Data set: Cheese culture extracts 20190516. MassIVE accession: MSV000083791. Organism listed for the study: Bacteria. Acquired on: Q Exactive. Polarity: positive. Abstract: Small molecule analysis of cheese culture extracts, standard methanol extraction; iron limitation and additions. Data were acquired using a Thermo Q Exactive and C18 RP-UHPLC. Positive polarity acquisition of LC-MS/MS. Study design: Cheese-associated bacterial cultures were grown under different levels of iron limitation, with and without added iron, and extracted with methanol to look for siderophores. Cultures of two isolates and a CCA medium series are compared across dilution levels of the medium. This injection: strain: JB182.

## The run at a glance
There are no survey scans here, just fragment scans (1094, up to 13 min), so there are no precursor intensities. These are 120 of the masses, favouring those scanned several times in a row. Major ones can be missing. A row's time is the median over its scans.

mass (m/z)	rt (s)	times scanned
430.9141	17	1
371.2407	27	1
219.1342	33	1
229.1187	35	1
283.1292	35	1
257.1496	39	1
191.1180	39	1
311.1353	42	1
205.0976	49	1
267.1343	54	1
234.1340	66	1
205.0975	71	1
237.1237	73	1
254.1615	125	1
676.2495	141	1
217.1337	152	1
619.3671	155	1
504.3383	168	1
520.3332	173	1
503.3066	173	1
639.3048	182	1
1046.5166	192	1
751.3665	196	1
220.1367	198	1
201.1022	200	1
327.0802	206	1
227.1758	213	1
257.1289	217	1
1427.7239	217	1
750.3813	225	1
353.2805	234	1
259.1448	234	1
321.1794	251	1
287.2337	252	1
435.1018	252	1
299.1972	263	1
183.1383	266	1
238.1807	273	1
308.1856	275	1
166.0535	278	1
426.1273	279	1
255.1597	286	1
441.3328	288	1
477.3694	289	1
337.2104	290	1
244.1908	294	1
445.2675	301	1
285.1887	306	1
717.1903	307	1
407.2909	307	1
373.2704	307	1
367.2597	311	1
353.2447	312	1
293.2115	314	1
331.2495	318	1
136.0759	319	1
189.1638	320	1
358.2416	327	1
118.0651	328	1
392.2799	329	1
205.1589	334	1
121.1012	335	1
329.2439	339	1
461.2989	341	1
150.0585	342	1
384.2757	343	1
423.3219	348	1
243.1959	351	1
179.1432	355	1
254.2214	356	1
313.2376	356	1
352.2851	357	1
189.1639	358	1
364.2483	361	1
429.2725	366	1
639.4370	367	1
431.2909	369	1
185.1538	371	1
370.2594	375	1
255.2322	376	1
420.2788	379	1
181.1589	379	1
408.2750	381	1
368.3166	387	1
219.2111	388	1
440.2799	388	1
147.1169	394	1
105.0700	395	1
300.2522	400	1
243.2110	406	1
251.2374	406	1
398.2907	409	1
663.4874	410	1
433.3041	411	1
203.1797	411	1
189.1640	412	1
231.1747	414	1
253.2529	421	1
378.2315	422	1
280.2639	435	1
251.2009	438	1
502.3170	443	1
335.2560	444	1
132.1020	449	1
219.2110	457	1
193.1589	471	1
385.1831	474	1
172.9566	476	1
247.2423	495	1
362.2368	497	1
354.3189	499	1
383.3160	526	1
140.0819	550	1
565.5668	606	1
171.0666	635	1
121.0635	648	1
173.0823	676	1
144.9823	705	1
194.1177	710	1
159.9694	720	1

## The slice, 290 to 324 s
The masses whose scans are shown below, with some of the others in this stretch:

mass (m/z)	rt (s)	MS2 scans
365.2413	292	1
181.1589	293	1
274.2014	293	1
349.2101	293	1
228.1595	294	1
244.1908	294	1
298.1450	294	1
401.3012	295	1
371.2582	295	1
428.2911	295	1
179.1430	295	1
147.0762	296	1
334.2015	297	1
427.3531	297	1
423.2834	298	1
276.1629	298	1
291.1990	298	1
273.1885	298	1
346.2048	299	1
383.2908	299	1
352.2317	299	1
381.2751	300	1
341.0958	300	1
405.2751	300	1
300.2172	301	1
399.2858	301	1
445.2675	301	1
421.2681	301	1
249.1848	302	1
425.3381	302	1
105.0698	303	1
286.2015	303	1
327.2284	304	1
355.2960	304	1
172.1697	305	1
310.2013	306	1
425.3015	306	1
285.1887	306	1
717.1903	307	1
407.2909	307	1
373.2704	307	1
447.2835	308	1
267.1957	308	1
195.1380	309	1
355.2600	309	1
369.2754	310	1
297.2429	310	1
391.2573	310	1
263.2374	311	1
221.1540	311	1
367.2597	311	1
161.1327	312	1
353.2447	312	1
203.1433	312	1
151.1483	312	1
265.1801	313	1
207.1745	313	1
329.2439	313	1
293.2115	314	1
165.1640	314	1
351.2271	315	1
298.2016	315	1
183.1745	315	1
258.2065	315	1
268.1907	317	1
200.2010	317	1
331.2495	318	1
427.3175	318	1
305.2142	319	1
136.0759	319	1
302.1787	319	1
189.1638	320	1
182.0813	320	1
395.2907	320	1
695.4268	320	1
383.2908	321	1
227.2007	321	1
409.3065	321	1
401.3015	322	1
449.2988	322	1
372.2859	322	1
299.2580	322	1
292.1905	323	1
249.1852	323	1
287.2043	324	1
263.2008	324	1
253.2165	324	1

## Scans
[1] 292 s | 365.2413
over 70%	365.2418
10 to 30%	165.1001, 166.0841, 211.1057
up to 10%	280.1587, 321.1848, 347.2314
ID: C18H34N2NaO4+; most likely C18H34N2O4 as [M+Na]+. No structure assigned. Likely class: Carboxylic acids and derivatives.
Assigned peaks: 165.1001 = C7H14N2NaO+ | 166.0841 = C7H13NNaO2+ | 211.1057 = C8H16N2NaO3+ | 347.2314 = C18H32N2NaO3+ | 365.2418 = C18H34N2NaO4+ precursor
Ranked candidates for C18H34N2O4 [M+Na]+: CCCCCCCCCC(=O)NC(CCCCNC(C)=O)C(=O)O (in silico) 23% | other 77%

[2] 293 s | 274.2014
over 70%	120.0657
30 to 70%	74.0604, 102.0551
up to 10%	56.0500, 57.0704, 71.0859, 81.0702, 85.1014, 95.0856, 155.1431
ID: C14H28NO4+; most likely C14H27NO4 as [M+H]+. No structure assigned. Likely class: Carboxylic acids and derivatives.
Assigned peaks: 56.0500 = C3H6N+ | 57.0704 = C4H9+ | 71.0859 = C5H11+ | 74.0604 = C3H8NO+ | 81.0702 = C6H9+ | 85.1014 = C6H13+ | 95.0856 = C7H11+ | 102.0551 = C4H8NO2+ | 120.0657 = C4H10NO3+ | 155.1431 = C10H19O+
Ranked candidates for C14H27NO4 [M+H]+: Thr-C10:0, CCCCCCCCCC(=O)NC(C(=O)O)C(C)O (in silico) 11% | other 89%

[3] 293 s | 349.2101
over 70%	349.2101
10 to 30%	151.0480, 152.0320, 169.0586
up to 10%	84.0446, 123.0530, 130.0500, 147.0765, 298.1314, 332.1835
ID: C17H30N2NaO4+; most likely C17H30N2O4 as [M+Na]+. No structure assigned. Likely class: Carboxylic acids and derivatives.
Assigned peaks: 84.0446 = C4H6NO+ | 123.0530 = C4H8N2NaO+ | 130.0500 = C5H8NO3+ | 147.0765 = C5H11N2O3+ | 151.0480 = C5H8N2NaO2+ | 152.0320 = C5H7NNaO3+ | 169.0586 = C5H10N2NaO3+ | 332.1835 = C17H27NNaO4+ | 349.2101 = C17H30N2NaO4+ precursor

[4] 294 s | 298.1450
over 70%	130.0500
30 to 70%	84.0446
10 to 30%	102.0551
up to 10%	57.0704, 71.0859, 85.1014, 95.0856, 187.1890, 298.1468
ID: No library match. Tentative formulas, best first: C18H20NO3+ 0.34. Small ions: 102.0551 C4H8NO2+, 95.0856 C7H11+, 85.1014 C6H13+, 84.0446 C4H6NO+, 71.0859 C5H11+, 57.0704 C4H9+.

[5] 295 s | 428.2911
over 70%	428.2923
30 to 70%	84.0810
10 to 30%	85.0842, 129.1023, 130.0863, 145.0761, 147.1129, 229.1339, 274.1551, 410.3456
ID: Best ion formula, uncertain: C25H38N3O3+.
Assigned peaks: 84.0810 = C5H10N+ | 129.1023 = C6H13N2O+ | 130.0863 = C6H12NO2+ | 145.0761 = C9H9N2+ | 147.1129 = C6H15N2O2+ | 229.1339 = C14H17N2O+ | 274.1551 = C15H20N3O2+ | 428.2923 = C25H38N3O3+ precursor

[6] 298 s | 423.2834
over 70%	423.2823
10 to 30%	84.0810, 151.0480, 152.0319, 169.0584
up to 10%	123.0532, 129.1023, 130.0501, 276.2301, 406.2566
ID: C21H40N2NaO5+; most likely C21H40N2O5 as [M+Na]+. No structure assigned. Likely class: Carboxylic acids and derivatives.
Assigned peaks: 84.0810 = C5H10N+ | 123.0532 = C4H8N2NaO+ | 129.1023 = C6H13N2O+ | 130.0501 = C5H8NO3+ | 151.0480 = C5H8N2NaO2+ | 152.0319 = C5H7NNaO3+ | 169.0584 = C5H10N2NaO3+ | 276.2301 = C16H31NNaO+ | 406.2566 = C21H37NNaO5+ | 423.2823 = C21H40N2NaO5+ precursor
Ranked candidates for C21H40N2O5 [M+Na]+: CCCCCCCCC(O)CCCCCCC(=O)NC(CCC(N)=O)C(=O)O (in silico) 7% | NC(=O)CCC(NC(=O)CCCCCCCCCCCCCCCO)C(=O)O (in silico) 6% | 3-hydroxyhexadecanoyl glutamine, CCCCCCCCCCCCCC(O)CC(=O)NC(CCC(N)=O)C(=O)O (in silico) 5% | other 82%

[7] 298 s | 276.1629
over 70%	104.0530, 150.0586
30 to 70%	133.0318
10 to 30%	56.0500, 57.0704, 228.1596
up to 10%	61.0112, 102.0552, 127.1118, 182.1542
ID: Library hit: Met-C8:0; C13H25NO3S; [M+H]+; C(CCCCCC)C(=O)NC(CCSC)C(=O)O.
Assigned peaks: 56.0500 = C3H6N+ | 57.0704 = C4H9+ (piece *CCCC) | 61.0112 = C2H5S+ | 102.0552 = C4H8NO2+ | 104.0530 = C4H10NS+ | 127.1118 = C8H15O+ (piece *C(=O)CCCCCCC) | 133.0318 = C5H9O2S+ (piece *C(CCSC)C(=O)O) | 150.0586 = C5H12NO2S+ (piece *NC(CCSC)C(=O)O) | 182.1542 = C11H20NO+ | 228.1596 = C12H22NO3+

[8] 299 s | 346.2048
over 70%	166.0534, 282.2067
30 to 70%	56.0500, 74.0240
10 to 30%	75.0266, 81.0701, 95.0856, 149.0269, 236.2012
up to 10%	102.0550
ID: C17H32NO4S+; most likely C17H31NO4S as [M+H]+. No structure assigned. Likely class: Carboxylic acids and derivatives.
Assigned peaks: 56.0500 = C3H6N+ | 74.0240 = C2H4NO2+ | 75.0266 = C3H7S+ | 81.0701 = C6H9+ | 95.0856 = C7H11+ | 102.0550 = C4H8NO2+ | 149.0269 = C5H9O3S+ | 166.0534 = C5H12NO3S+ | 236.2012 = C15H26NO+ | 282.2067 = C16H28NO3+

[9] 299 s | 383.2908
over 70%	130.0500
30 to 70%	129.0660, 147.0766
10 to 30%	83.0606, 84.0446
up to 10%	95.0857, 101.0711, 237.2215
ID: Comes out with scan 6, and together they fit one molecule, C21H40N2O5, as [M+Na]+ there and [M+H-H2O]+ here. From this scan alone: Lipid FA 16:1 amide of glutamine (C21H38N2O4, [M+H]+), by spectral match. Class: N-acyl amide.
Assigned peaks: 83.0606 = C4H7N2+ | 84.0446 = C4H6NO+ | 95.0857 = C7H11+ | 101.0711 = C4H9N2O+ | 129.0660 = C5H9N2O2+ | 130.0500 = C5H8NO3+ | 147.0766 = C5H11N2O3+ | 237.2215 = C16H29O+

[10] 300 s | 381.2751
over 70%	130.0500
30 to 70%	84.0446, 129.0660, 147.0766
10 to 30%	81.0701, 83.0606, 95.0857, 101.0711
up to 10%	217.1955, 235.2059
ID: Composition C21H37N2O4+; not identified further. Likely class: Carboxylic acids and derivatives.
Assigned peaks: 81.0701 = C6H9+ | 83.0606 = C4H7N2+ | 84.0446 = C4H6NO+ | 95.0857 = C7H11+ | 101.0711 = C4H9N2O+ | 129.0660 = C5H9N2O2+ | 130.0500 = C5H8NO3+ | 147.0766 = C5H11N2O3+ | 217.1955 = C16H25+ | 235.2059 = C16H27O+

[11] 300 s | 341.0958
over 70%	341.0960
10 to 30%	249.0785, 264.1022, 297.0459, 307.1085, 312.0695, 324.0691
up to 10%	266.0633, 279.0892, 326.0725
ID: C18H17N2O3S+; most likely C18H16N2O3S as [M+H]+. No structure assigned.
Assigned peaks: 249.0785 = C16H11NO2+• | 264.1022 = C17H14NO2+ | 266.0633 = C16H12NOS+ | 279.0892 = C17H13NO3+• | 297.0459 = C16H11NO3S+• | 307.1085 = C18H15N2O3+ | 312.0695 = C17H14NO3S+ | 324.0691 = C18H14NO3S+ | 326.0725 = C17H14N2O3S+• | 341.0960 = C18H17N2O3S+ precursor

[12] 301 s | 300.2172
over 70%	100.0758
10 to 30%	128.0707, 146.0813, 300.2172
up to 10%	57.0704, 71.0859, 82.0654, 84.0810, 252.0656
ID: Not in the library, but it fragments like C10:0 N-Acyl 5-aminovaleric acid (CCCCCCCCCC(=O)NCCCCC(=O)O) offset by +27.9949 = +CO. Likely C16H29NO4, observed as [M+H]+. The link is tentative.
Assigned peaks: 57.0704 = C4H9+ | 71.0859 = C5H11+ | 100.0758 = C5H10NO+ | 128.0707 = C6H10NO2+ | 146.0813 = C6H12NO3+ | 300.2172 = C16H30NO4+ precursor

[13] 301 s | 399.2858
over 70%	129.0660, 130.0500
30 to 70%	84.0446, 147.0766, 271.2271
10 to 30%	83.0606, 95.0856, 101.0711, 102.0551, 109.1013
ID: C21H39N2O5+; most likely C21H38N2O5 as [M+H]+. No structure assigned. Likely class: Carboxylic acids and derivatives.
Assigned peaks: 83.0606 = C4H7N2+ | 84.0446 = C4H6NO+ | 95.0856 = C7H11+ | 101.0711 = C4H9N2O+ | 102.0551 = C4H8NO2+ | 109.1013 = C8H13+ | 129.0660 = C5H9N2O2+ | 130.0500 = C5H8NO3+ | 147.0766 = C5H11N2O3+ | 271.2271 = C16H31O3+
Ranked candidates for C21H38N2O5 [M+H]+: CCCCCCCC(=O)CCCCCCCC(=O)NC(CCC(N)=O)C(=O)O (in silico) 4% | CCCCCCCCC(=O)CCCCCCC(=O)NC(CCC(N)=O)C(=O)O (in silico) 3% | CCCCCC(=O)CCCCCCCCCC(=O)NC(CCC(N)=O)C(=O)O (in silico) 3% | other 90%

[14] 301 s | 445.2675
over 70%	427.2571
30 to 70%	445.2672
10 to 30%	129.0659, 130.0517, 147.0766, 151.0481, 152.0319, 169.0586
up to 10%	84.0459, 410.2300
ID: C23H38N2NaO5+; most likely C23H38N2O5 as [M+Na]+. No structure assigned. Likely class: Carboxylic acids and derivatives.
Assigned peaks: 129.0659 = C5H9N2O2+ | 147.0766 = C5H11N2O3+ | 151.0481 = C5H8N2NaO2+ | 152.0319 = C5H7NNaO3+ | 169.0586 = C5H10N2NaO3+ | 427.2571 = C23H36N2NaO4+ | 445.2672 = C23H38N2NaO5+ precursor

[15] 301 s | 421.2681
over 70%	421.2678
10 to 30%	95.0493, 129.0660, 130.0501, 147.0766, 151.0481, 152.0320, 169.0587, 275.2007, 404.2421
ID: Elutes with scan 13, and together they fit one molecule, C21H38N2O5, as [M+H]+ there and [M+Na]+ here. From this scan alone: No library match. Tentative formulas, best first: C21H38N2NaO5+ 0.55. If right, neutral C21H38N2O5, [M+Na]+. Under C21H38N2NaO5+: assigned ions: 404.2421 C21H35NNaO5+, 275.2007 C18H27O2+, 169.0587 C5H10N2NaO3+, 152.0320 C5H7NNaO3+, 151.0481 C5H8N2NaO2+, 147.0766 C5H11N2O3+, 130.0501 C5H8NO3+, 129.0660 C5H9N2O2+, 95.0493 C6H7O+. Losses from the precursor: NH3 to 404.2421.

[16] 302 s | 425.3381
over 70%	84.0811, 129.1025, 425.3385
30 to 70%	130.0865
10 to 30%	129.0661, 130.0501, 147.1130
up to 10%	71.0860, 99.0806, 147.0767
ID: Level 3: related to FA 18:3 amide of lysine, with +H2O (+18.0106 Da). That gives C24H45N2O4+. Reads as water added: a hydrated form, or a less dehydrated ion of the same compound. The scaffold is a hypothesis.
Assigned peaks: 84.0811 = C5H10N+ | 99.0806 = C6H11O+ | 129.1025 = C6H13N2O+ | 130.0865 = C6H12NO2+ | 147.1130 = C6H15N2O2+ | 425.3385 = C24H45N2O4+ precursor

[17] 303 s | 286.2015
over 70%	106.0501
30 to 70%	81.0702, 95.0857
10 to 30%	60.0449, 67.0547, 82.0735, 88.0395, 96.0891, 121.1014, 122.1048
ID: Composition C15H28NO4+; not identified further. Likely class: Carboxylic acids and derivatives.
Assigned peaks: 60.0449 = C2H6NO+ | 67.0547 = C5H7+ | 81.0702 = C6H9+ | 88.0395 = C3H6NO2+ | 95.0857 = C7H11+ | 106.0501 = C3H8NO3+ | 121.1014 = C9H13+

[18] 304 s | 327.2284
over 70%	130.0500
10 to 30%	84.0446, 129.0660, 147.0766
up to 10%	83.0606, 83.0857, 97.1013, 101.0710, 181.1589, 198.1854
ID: Composition C17H31N2O4+; not identified further. Likely class: Carboxylic acids and derivatives.
Assigned peaks: 83.0606 = C4H7N2+ | 83.0857 = C6H11+ | 84.0446 = C4H6NO+ | 97.1013 = C7H13+ | 101.0710 = C4H9N2O+ | 129.0660 = C5H9N2O2+ | 130.0500 = C5H8NO3+ | 147.0766 = C5H11N2O3+ | 181.1589 = C12H21O+ | 198.1854 = C12H24NO+

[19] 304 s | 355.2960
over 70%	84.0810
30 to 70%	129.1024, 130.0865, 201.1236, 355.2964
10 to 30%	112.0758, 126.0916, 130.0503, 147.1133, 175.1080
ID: Lipid FA 14:1 amide of lysine (C20H38N2O3, [M+H]+), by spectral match. Class: N-acyl amide.
Assigned peaks: 84.0810 = C5H10N+ | 112.0758 = C6H10NO+ | 126.0916 = C7H12NO+ | 129.1024 = C6H13N2O+ | 130.0503 = C5H8NO3+ | 130.0865 = C6H12NO2+ | 147.1133 = C6H15N2O2+ | 175.1080 = C7H15N2O3+ | 201.1236 = C9H17N2O3+ | 355.2964 = C20H39N2O3+ precursor

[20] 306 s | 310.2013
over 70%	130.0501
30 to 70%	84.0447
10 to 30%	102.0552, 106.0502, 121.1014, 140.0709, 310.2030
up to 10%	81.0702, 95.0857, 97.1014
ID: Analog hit: 3-hydroxylauroyl proline | CCCCCCCCCC(O)CC(=O)N1CCCC1C(=O)O | [M+H-H2O]+ | delta +13.9793 | +O -H2. That gives C17H28NO4+. Most simply CH2 oxidized to a carbonyl, position undetermined. The formula is firmer than the structure.
Assigned peaks: 81.0702 = C6H9+ | 84.0447 = C4H6NO+ | 95.0857 = C7H11+ | 97.1014 = C7H13+ | 121.1014 = C9H13+ | 130.0501 = C5H8NO3+ | 310.2030 = C17H28NO4+ precursor

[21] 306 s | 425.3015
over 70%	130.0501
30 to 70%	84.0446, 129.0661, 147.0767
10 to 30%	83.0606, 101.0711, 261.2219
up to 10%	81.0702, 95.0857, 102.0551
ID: C23H41N2O5+; most likely C23H40N2O5 as [M+H]+. No structure assigned. Likely class: Carboxylic acids and derivatives.
Assigned peaks: 81.0702 = C6H9+ | 83.0606 = C4H7N2+ | 84.0446 = C4H6NO+ | 95.0857 = C7H11+ | 101.0711 = C4H9N2O+ | 102.0551 = C4H8NO2+ | 129.0661 = C5H9N2O2+ | 130.0501 = C5H8NO3+ | 147.0767 = C5H11N2O3+ | 261.2219 = C18H29O+

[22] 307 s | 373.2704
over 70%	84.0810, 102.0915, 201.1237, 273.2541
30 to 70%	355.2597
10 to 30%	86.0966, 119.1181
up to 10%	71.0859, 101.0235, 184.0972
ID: C19H37N2O5+; most likely C19H36N2O5 as [M+H]+. No structure assigned. Likely class: Fatty Acyls.
Assigned peaks: 71.0859 = C5H11+ | 84.0810 = C5H10N+ | 86.0966 = C5H12N+ | 101.0235 = C4H5O3+ | 102.0915 = C5H12NO+ | 119.1181 = C5H15N2O+ | 184.0972 = C9H14NO3+ | 201.1237 = C9H17N2O3+ | 273.2541 = C15H33N2O2+ | 355.2597 = C19H35N2O4+
Ranked candidates for C19H36N2O5 [M+H]+: CCCCCCCCCC(=O)NCCCCCN(O)C(=O)CCC(=O)O (in silico) 17% | other 83%

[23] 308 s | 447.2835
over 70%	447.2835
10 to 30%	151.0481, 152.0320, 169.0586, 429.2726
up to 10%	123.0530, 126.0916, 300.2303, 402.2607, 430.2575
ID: Comes out with scan 21, and the two masses fit one molecule, C23H40N2O5, as [M+H]+ there and [M+Na]+ here. That would make the ion C23H40N2NaO5+.
Assigned peaks: 123.0530 = C4H8N2NaO+ | 126.0916 = C7H12NO+ | 151.0481 = C5H8N2NaO2+ | 152.0320 = C5H7NNaO3+ | 169.0586 = C5H10N2NaO3+ | 300.2303 = C18H31NNaO+ | 429.2726 = C23H38N2NaO4+ | 430.2575 = C23H37NNaO5+ | 447.2835 = C23H40N2NaO5+ precursor

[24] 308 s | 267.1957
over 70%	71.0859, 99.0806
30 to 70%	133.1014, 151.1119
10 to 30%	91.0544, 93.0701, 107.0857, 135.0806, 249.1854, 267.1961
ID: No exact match. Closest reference: FA 18:2;O ([M+H]+ 297.2424), shifted by -30.0470 (-C2H6). So [M+H]+ of C16H26O3. Treat the relationship as a lead only.
Assigned peaks: 71.0859 = C5H11+ | 91.0544 = C7H7+ | 93.0701 = C7H9+ | 99.0806 = C6H11O+ | 107.0857 = C8H11+ | 133.1014 = C10H13+ | 135.0806 = C9H11O+ | 151.1119 = C10H15O+ | 249.1854 = C16H25O2+ | 267.1961 = C16H27O3+ precursor

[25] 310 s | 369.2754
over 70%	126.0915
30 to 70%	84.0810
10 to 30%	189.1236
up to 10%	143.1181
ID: C20H37N2O4+; most likely C20H36N2O4 as [M+H]+. No structure assigned. Likely class: Carboxylic acids and derivatives.
Assigned peaks: 84.0810 = C5H10N+ | 126.0915 = C7H12NO+ | 143.1181 = C7H15N2O+ | 189.1236 = C8H17N2O3+

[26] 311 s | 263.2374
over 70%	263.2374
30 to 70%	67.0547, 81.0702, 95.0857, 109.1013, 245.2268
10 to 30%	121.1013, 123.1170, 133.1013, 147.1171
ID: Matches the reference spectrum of FA 18:2: C18H32O2, ion [M+H-H2O]+. Compound class: fatty acid.
Assigned peaks: 81.0702 = C6H9+ | 95.0857 = C7H11+ | 109.1013 = C8H13+ | 121.1013 = C9H13+ | 123.1170 = C9H15+ | 133.1013 = C10H13+ | 147.1171 = C11H15+ | 245.2268 = C18H29+ | 263.2374 = C18H31O+ precursor

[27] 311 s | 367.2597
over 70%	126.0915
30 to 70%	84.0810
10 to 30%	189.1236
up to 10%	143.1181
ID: C20H35N2O4+; most likely C20H34N2O4 as [M+H]+. No structure assigned. Likely class: Carboxylic acids and derivatives.
Assigned peaks: 84.0810 = C5H10N+ | 126.0915 = C7H12NO+ | 143.1181 = C7H15N2O+ | 189.1236 = C8H17N2O3+

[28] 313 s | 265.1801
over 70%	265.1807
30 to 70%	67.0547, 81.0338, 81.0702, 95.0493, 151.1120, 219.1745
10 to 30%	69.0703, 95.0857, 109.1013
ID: Composition C16H25O3+; not identified further.
Assigned peaks: 67.0547 = C5H7+ | 69.0703 = C5H9+ | 81.0338 = C5H5O+ | 81.0702 = C6H9+ | 95.0493 = C6H7O+ | 95.0857 = C7H11+ | 109.1013 = C8H13+ | 151.1120 = C10H15O+ | 219.1745 = C15H23O+ | 265.1807 = C16H25O3+ precursor

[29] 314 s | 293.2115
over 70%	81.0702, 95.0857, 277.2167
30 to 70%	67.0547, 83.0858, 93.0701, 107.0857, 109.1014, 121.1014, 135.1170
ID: Composition C18H29O3+; not identified further.
Assigned peaks: 67.0547 = C5H7+ | 81.0702 = C6H9+ | 83.0858 = C6H11+ | 93.0701 = C7H9+ | 95.0857 = C7H11+ | 107.0857 = C8H11+ | 109.1014 = C8H13+ | 121.1014 = C9H13+ | 135.1170 = C10H15+

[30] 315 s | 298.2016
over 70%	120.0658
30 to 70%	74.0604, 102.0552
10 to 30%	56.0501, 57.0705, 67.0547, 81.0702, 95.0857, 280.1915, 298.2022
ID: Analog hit: FA 12:2 amide of aminoadipate | [M+H]+ | delta -42.0106 | -C2H2O. Likely C16H27NO4, observed as [M+H]+. The link is tentative.
Assigned peaks: 56.0501 = C3H6N+ | 67.0547 = C5H7+ | 74.0604 = C3H8NO+ | 81.0702 = C6H9+ | 95.0857 = C7H11+ | 102.0552 = C4H8NO2+ | 120.0658 = C4H10NO3+ | 280.1915 = C16H26NO3+ | 298.2022 = C16H28NO4+ precursor

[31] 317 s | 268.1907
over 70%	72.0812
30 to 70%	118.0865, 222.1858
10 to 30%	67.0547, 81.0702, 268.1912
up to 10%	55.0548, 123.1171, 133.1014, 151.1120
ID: C15H26NO3+; most likely C15H25NO3 as [M+H]+. No structure assigned. Likely class: Carboxylic acids and derivatives.
Assigned peaks: 55.0548 = C4H7+ | 67.0547 = C5H7+ | 72.0812 = C4H10N+ | 81.0702 = C6H9+ | 118.0865 = C5H12NO2+ | 123.1171 = C9H15+ | 133.1014 = C10H13+ | 151.1120 = C10H15O+ | 222.1858 = C14H24NO+ | 268.1912 = C15H26NO3+ precursor

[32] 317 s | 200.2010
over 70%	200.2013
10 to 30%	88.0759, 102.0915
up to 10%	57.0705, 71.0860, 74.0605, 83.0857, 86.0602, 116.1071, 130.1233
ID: C12H26NO+; most likely C12H25NO as [M+H]+. No structure assigned. Likely class: Fatty Acyls.
Assigned peaks: 57.0705 = C4H9+ | 71.0860 = C5H11+ | 74.0605 = C3H8NO+ | 83.0857 = C6H11+ | 86.0602 = C4H8NO+ | 88.0759 = C4H10NO+ | 102.0915 = C5H12NO+ | 116.1071 = C6H14NO+ | 130.1233 = C7H16NO+ | 200.2013 = C12H26NO+ precursor
Ranked candidates for C12H25NO [M+H]+: Dodecanamide, CCCCCCCCCCCC(N)=O 60% | other 40%

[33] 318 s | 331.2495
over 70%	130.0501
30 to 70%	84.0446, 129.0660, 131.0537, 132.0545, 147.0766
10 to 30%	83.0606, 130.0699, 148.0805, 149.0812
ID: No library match. No confident formula. Small ions: 149.0812 C6H13O4+, 130.0501 C5H8NO3+, 129.0660 C5H9N2O2+, 84.0446 C4H6NO+, 83.0606 C4H7N2+.

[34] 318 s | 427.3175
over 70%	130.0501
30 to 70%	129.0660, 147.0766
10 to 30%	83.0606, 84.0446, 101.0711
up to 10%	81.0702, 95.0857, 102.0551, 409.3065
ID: C23H43N2O5+; most likely C23H42N2O5 as [M+H]+. No structure assigned. Likely class: Carboxylic acids and derivatives.
Assigned peaks: 81.0702 = C6H9+ | 83.0606 = C4H7N2+ | 84.0446 = C4H6NO+ | 95.0857 = C7H11+ | 101.0711 = C4H9N2O+ | 102.0551 = C4H8NO2+ | 129.0660 = C5H9N2O2+ | 130.0501 = C5H8NO3+ | 147.0766 = C5H11N2O3+ | 409.3065 = C23H41N2O4+

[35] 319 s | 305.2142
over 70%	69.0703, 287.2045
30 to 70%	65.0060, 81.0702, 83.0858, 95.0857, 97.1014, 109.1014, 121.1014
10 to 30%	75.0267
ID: C16H33O3S+; most likely C16H32O3S as [M+H]+. No structure assigned.
Assigned peaks: 65.0060 = CH5OS+ | 69.0703 = C5H9+ | 75.0267 = C3H7S+ | 81.0702 = C6H9+ | 83.0858 = C6H11+ | 95.0857 = C7H11+ | 97.1014 = C7H13+ | 109.1014 = C8H13+ | 121.1014 = C9H13+ | 287.2045 = C16H31O2S+

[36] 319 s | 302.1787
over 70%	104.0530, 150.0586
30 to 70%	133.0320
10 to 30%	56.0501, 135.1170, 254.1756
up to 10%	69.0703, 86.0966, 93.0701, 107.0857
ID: C15H28NO3S+; most likely C15H27NO3S as [M+H]+. No structure assigned. Likely class: Carboxylic acids and derivatives.
Assigned peaks: 56.0501 = C3H6N+ | 69.0703 = C5H9+ | 86.0966 = C5H12N+ | 93.0701 = C7H9+ | 104.0530 = C4H10NS+ | 107.0857 = C8H11+ | 133.0320 = C5H9O2S+ | 135.1170 = C10H15+ | 150.0586 = C5H12NO2S+ | 254.1756 = C14H24NO3+

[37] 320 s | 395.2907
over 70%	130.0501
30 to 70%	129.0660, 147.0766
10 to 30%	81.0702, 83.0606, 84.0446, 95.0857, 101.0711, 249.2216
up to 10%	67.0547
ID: C22H39N2O4+; most likely C22H38N2O4 as [M+H]+. No structure assigned. Likely class: Carboxylic acids and derivatives.
Assigned peaks: 67.0547 = C5H7+ | 81.0702 = C6H9+ | 83.0606 = C4H7N2+ | 84.0446 = C4H6NO+ | 95.0857 = C7H11+ | 101.0711 = C4H9N2O+ | 129.0660 = C5H9N2O2+ | 130.0501 = C5H8NO3+ | 147.0766 = C5H11N2O3+ | 249.2216 = C17H29O+

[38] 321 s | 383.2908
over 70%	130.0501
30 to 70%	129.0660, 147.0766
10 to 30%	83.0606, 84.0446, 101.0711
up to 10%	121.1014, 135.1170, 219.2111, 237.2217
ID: [M+H]+ of FA 16:1 amide of glutamine, C21H38N2O4.
Assigned peaks: 83.0606 = C4H7N2+ | 84.0446 = C4H6NO+ | 101.0711 = C4H9N2O+ | 121.1014 = C9H13+ | 129.0660 = C5H9N2O2+ | 130.0501 = C5H8NO3+ | 135.1170 = C10H15+ | 147.0766 = C5H11N2O3+ | 219.2111 = C16H27+ | 237.2217 = C16H29O+

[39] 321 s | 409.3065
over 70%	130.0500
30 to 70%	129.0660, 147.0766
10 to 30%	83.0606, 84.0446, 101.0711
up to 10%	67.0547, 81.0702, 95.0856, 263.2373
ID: Elutes with scan 34, and the two masses fit one molecule, C23H42N2O5, as [M+H]+ there and [M+H-H2O]+ here. That would make the ion C23H41N2O4+.
Assigned peaks: 67.0547 = C5H7+ | 81.0702 = C6H9+ | 83.0606 = C4H7N2+ | 84.0446 = C4H6NO+ | 95.0856 = C7H11+ | 101.0711 = C4H9N2O+ | 129.0660 = C5H9N2O2+ | 130.0500 = C5H8NO3+ | 147.0766 = C5H11N2O3+ | 263.2373 = C18H31O+

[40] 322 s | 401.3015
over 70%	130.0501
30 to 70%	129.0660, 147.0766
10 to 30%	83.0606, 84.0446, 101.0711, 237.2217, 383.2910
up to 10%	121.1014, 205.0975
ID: C21H41N2O5+; most likely C21H40N2O5 as [M+H]+. No structure assigned. Likely class: Carboxylic acids and derivatives.
Assigned peaks: 83.0606 = C4H7N2+ | 84.0446 = C4H6NO+ | 101.0711 = C4H9N2O+ | 121.1014 = C9H13+ | 129.0660 = C5H9N2O2+ | 130.0501 = C5H8NO3+ | 147.0766 = C5H11N2O3+ | 205.0975 = C11H13N2O2+ | 237.2217 = C16H29O+ | 383.2910 = C21H39N2O4+
Ranked candidates for C21H40N2O5 [M+H]+: CCCCCCCCC(O)CCCCCCC(=O)NC(CCC(N)=O)C(=O)O (in silico) 9% | 3-hydroxyhexadecanoyl glutamine, CCCCCCCCCCCCCC(O)CC(=O)NC(CCC(N)=O)C(=O)O (in silico) 7% | NC(=O)CCC(NC(=O)CCCCCCCCCCCCCCCO)C(=O)O (in silico) 5% | other 79%

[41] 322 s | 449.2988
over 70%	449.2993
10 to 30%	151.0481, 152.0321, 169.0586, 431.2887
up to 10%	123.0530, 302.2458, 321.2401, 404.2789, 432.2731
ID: Comes out with scan 34, and together they fit one molecule, C23H42N2O5, as [M+H]+ there and [M+Na]+ here. That would make the ion C23H42N2NaO5+.
Assigned peaks: 123.0530 = C4H8N2NaO+ | 151.0481 = C5H8N2NaO2+ | 152.0321 = C5H7NNaO3+ | 169.0586 = C5H10N2NaO3+ | 302.2458 = C18H33NNaO+ | 321.2401 = C18H34NaO3+ | 404.2789 = C22H39NNaO4+ | 431.2887 = C23H40N2NaO4+ | 432.2731 = C23H39NNaO5+ | 449.2993 = C23H42N2NaO5+ precursor
Ranked candidates for C23H42N2O5 [M+Na]+: CCCCCCCCCC(=O)CCCCCCCC(=O)NC(CCC(N)=O)C(=O)O (in silico) 4% | CCCCCCCC(=O)CCCCCCCCCC(=O)NC(CCC(N)=O)C(=O)O (in silico) 3% | CCCCCCCCC(=O)CCCCCCCCC(=O)NC(CCC(N)=O)C(=O)O (in silico) 3% | other 90%

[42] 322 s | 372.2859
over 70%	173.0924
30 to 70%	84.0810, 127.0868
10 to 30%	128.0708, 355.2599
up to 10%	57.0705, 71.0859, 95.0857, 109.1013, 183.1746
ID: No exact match. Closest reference: Citrulline-C12:0, CCCCCCCCCCCC(=O)NC(CCCNC(N)=O)C(=O)O ([M+H]+ 358.2700), shifted by +14.0157 (+CH2). Formula C19H37N3O4, [M+H]+. Reads as one more CH2 (methylated form or homolog). The formula is firmer than the structure.
Assigned peaks: 57.0705 = C4H9+ | 71.0859 = C5H11+ | 84.0810 = C5H10N+ | 95.0857 = C7H11+ | 109.1013 = C8H13+ | 127.0868 = C6H11N2O+ | 128.0708 = C6H10NO2+ | 173.0924 = C7H13N2O3+ | 183.1746 = C12H23O+

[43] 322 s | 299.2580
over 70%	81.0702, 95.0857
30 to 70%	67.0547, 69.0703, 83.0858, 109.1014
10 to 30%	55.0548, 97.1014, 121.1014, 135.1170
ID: Composition C18H35O3+; not identified further.
Assigned peaks: 55.0548 = C4H7+ | 67.0547 = C5H7+ | 69.0703 = C5H9+ | 81.0702 = C6H9+ | 83.0858 = C6H11+ | 95.0857 = C7H11+ | 97.1014 = C7H13+ | 109.1014 = C8H13+ | 121.1014 = C9H13+ | 135.1170 = C10H15+

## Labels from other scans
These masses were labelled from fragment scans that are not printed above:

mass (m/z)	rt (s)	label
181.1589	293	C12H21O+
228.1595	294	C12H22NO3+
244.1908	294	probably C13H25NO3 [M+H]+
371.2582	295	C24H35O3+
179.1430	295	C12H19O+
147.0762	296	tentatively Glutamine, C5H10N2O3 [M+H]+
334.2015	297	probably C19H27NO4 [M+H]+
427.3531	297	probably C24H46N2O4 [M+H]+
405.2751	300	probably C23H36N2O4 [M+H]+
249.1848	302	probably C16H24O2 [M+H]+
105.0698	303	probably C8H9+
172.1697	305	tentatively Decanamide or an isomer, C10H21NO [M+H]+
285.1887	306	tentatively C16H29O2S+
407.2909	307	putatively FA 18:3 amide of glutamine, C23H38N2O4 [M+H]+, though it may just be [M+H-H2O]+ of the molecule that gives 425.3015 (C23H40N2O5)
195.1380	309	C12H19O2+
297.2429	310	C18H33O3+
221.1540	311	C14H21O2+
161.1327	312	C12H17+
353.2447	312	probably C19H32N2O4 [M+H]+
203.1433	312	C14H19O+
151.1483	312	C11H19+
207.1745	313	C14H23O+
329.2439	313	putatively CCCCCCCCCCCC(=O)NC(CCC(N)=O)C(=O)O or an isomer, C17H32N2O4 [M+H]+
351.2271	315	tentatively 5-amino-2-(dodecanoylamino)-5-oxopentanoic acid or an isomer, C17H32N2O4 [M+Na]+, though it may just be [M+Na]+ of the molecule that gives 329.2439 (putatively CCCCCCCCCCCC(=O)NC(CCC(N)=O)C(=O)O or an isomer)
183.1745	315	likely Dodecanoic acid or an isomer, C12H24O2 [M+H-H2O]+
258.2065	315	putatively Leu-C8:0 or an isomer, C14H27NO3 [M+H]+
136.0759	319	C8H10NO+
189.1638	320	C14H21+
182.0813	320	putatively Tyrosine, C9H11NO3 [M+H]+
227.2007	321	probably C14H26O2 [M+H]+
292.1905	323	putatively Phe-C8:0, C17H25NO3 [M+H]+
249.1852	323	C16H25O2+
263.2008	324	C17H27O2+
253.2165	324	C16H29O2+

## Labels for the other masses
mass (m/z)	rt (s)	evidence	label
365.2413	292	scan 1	probably C18H34N2O4 [M+Na]+
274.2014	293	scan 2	probably C14H27NO4 [M+H]+
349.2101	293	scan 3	probably C17H30N2O4 [M+Na]+
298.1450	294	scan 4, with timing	probably [M+Na]+ of the molecule that gives 276.1629 (putatively Met-C8:0)
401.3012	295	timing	probably [M+H]+ of the molecule that gives 423.2834 (C21H40N2O5)
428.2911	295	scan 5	tentatively C25H38N3O3+
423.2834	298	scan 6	probably C21H40N2O5 [M+Na]+
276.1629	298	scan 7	putatively Met-C8:0, C13H25NO3S [M+H]+
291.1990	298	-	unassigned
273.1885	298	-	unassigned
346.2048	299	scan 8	probably C17H31NO4S [M+H]+
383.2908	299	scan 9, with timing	putatively FA 16:1 amide of glutamine, C21H38N2O4 [M+H]+, though it may just be [M+H-H2O]+ of the molecule that gives 423.2834 (C21H40N2O5)
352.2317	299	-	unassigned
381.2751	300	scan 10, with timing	probably [M+H-H2O]+ of the molecule that gives 399.2858 (C21H38N2O5)
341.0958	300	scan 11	probably C18H16N2O3S [M+H]+
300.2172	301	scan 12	probably C16H29NO4 [M+H]+
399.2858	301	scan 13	probably C21H38N2O5 [M+H]+
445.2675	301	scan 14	probably C23H38N2O5 [M+Na]+
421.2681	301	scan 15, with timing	probably [M+Na]+ of the molecule that gives 399.2858 (C21H38N2O5)
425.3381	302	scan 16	C24H45N2O4+
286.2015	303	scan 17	C15H28NO4+
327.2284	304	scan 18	C17H31N2O4+
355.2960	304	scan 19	putatively FA 14:1 amide of lysine, C20H38N2O3 [M+H]+
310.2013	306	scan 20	C17H28NO4+
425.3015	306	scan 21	probably C23H40N2O5 [M+H]+
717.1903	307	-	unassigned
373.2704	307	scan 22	probably C19H36N2O5 [M+H]+
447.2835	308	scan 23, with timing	probably [M+Na]+ of the molecule that gives 425.3015 (C23H40N2O5)
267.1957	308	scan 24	probably C16H26O3 [M+H]+
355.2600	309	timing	probably [M+H-H2O]+ of the molecule that gives 373.2704 (C19H36N2O5)
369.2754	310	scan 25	probably C20H36N2O4 [M+H]+
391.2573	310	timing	probably [M+Na]+ of the molecule that gives 369.2754 (C20H36N2O4)
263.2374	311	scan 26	putatively FA 18:2, C18H32O2 [M+H-H2O]+
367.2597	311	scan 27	probably C20H34N2O4 [M+H]+
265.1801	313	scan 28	C16H25O3+
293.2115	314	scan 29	C18H29O3+
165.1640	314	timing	probably [M+H-2H2O]+ of the molecule that gives 183.1745 (likely Dodecanoic acid or an isomer)
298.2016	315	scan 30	probably C16H27NO4 [M+H]+
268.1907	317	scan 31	probably C15H25NO3 [M+H]+
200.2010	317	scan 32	probably C12H25NO [M+H]+
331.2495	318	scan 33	unassigned
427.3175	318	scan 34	probably C23H42N2O5 [M+H]+
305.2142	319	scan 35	probably C16H32O3S [M+H]+
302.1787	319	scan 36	probably C15H27NO3S [M+H]+
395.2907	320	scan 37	probably C22H38N2O4 [M+H]+
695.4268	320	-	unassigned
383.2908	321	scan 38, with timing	FA 16:1 amide of glutamine, C21H38N2O4 [M+H]+, though it may just be [M+H-H2O]+ of the molecule that gives 401.3015 (C21H40N2O5)
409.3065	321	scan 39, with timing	probably [M+H-H2O]+ of the molecule that gives 427.3175 (C23H42N2O5)
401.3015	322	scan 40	probably C21H40N2O5 [M+H]+
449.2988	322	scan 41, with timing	probably [M+Na]+ of the molecule that gives 427.3175 (C23H42N2O5)
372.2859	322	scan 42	probably C19H37N3O4 [M+H]+
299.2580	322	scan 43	C18H35O3+
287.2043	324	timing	probably [M+H-H2O]+ of the molecule that gives 305.2142 (C16H32O3S)

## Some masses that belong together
- At 298 s, 2 masses probably come from one molecule, C21H40N2O5: 423.2834 [M+Na]+ and 401.3012 [M+H]+.
- At 298 s, 2 masses probably come from one molecule, putatively Met-C8:0 (C13H25NO3S): 276.1629 [M+H]+ and 298.1450 [M+Na]+.
- At 301 s, 3 masses probably come from one molecule, C21H38N2O5: 399.2858 [M+H]+, 421.2681 [M+Na]+ and 381.2751 [M+H-H2O]+.
- At 306 s, 2 masses probably come from one molecule, C23H40N2O5: 425.3015 [M+H]+ and 447.2835 [M+Na]+.
- At 307 s, 2 masses probably come from one molecule, C19H36N2O5: 373.2704 [M+H]+ and 355.2600 [M+H-H2O]+.
- At 310 s, 2 masses probably come from one molecule, C20H36N2O4: 369.2754 [M+H]+ and 391.2573 [M+Na]+.
- At 315 s, 2 masses probably come from one molecule, likely Dodecanoic acid or an isomer (C12H24O2): 183.1745 [M+H-H2O]+ and 165.1640 [M+H-2H2O]+.
- At 318 s, 3 masses probably come from one molecule, C23H42N2O5: 427.3175 [M+H]+, 449.2988 [M+Na]+ and 409.3065 [M+H-H2O]+.
- At 319 s, 2 masses probably come from one molecule, C16H32O3S: 305.2142 [M+H]+ and 287.2043 [M+H-H2O]+.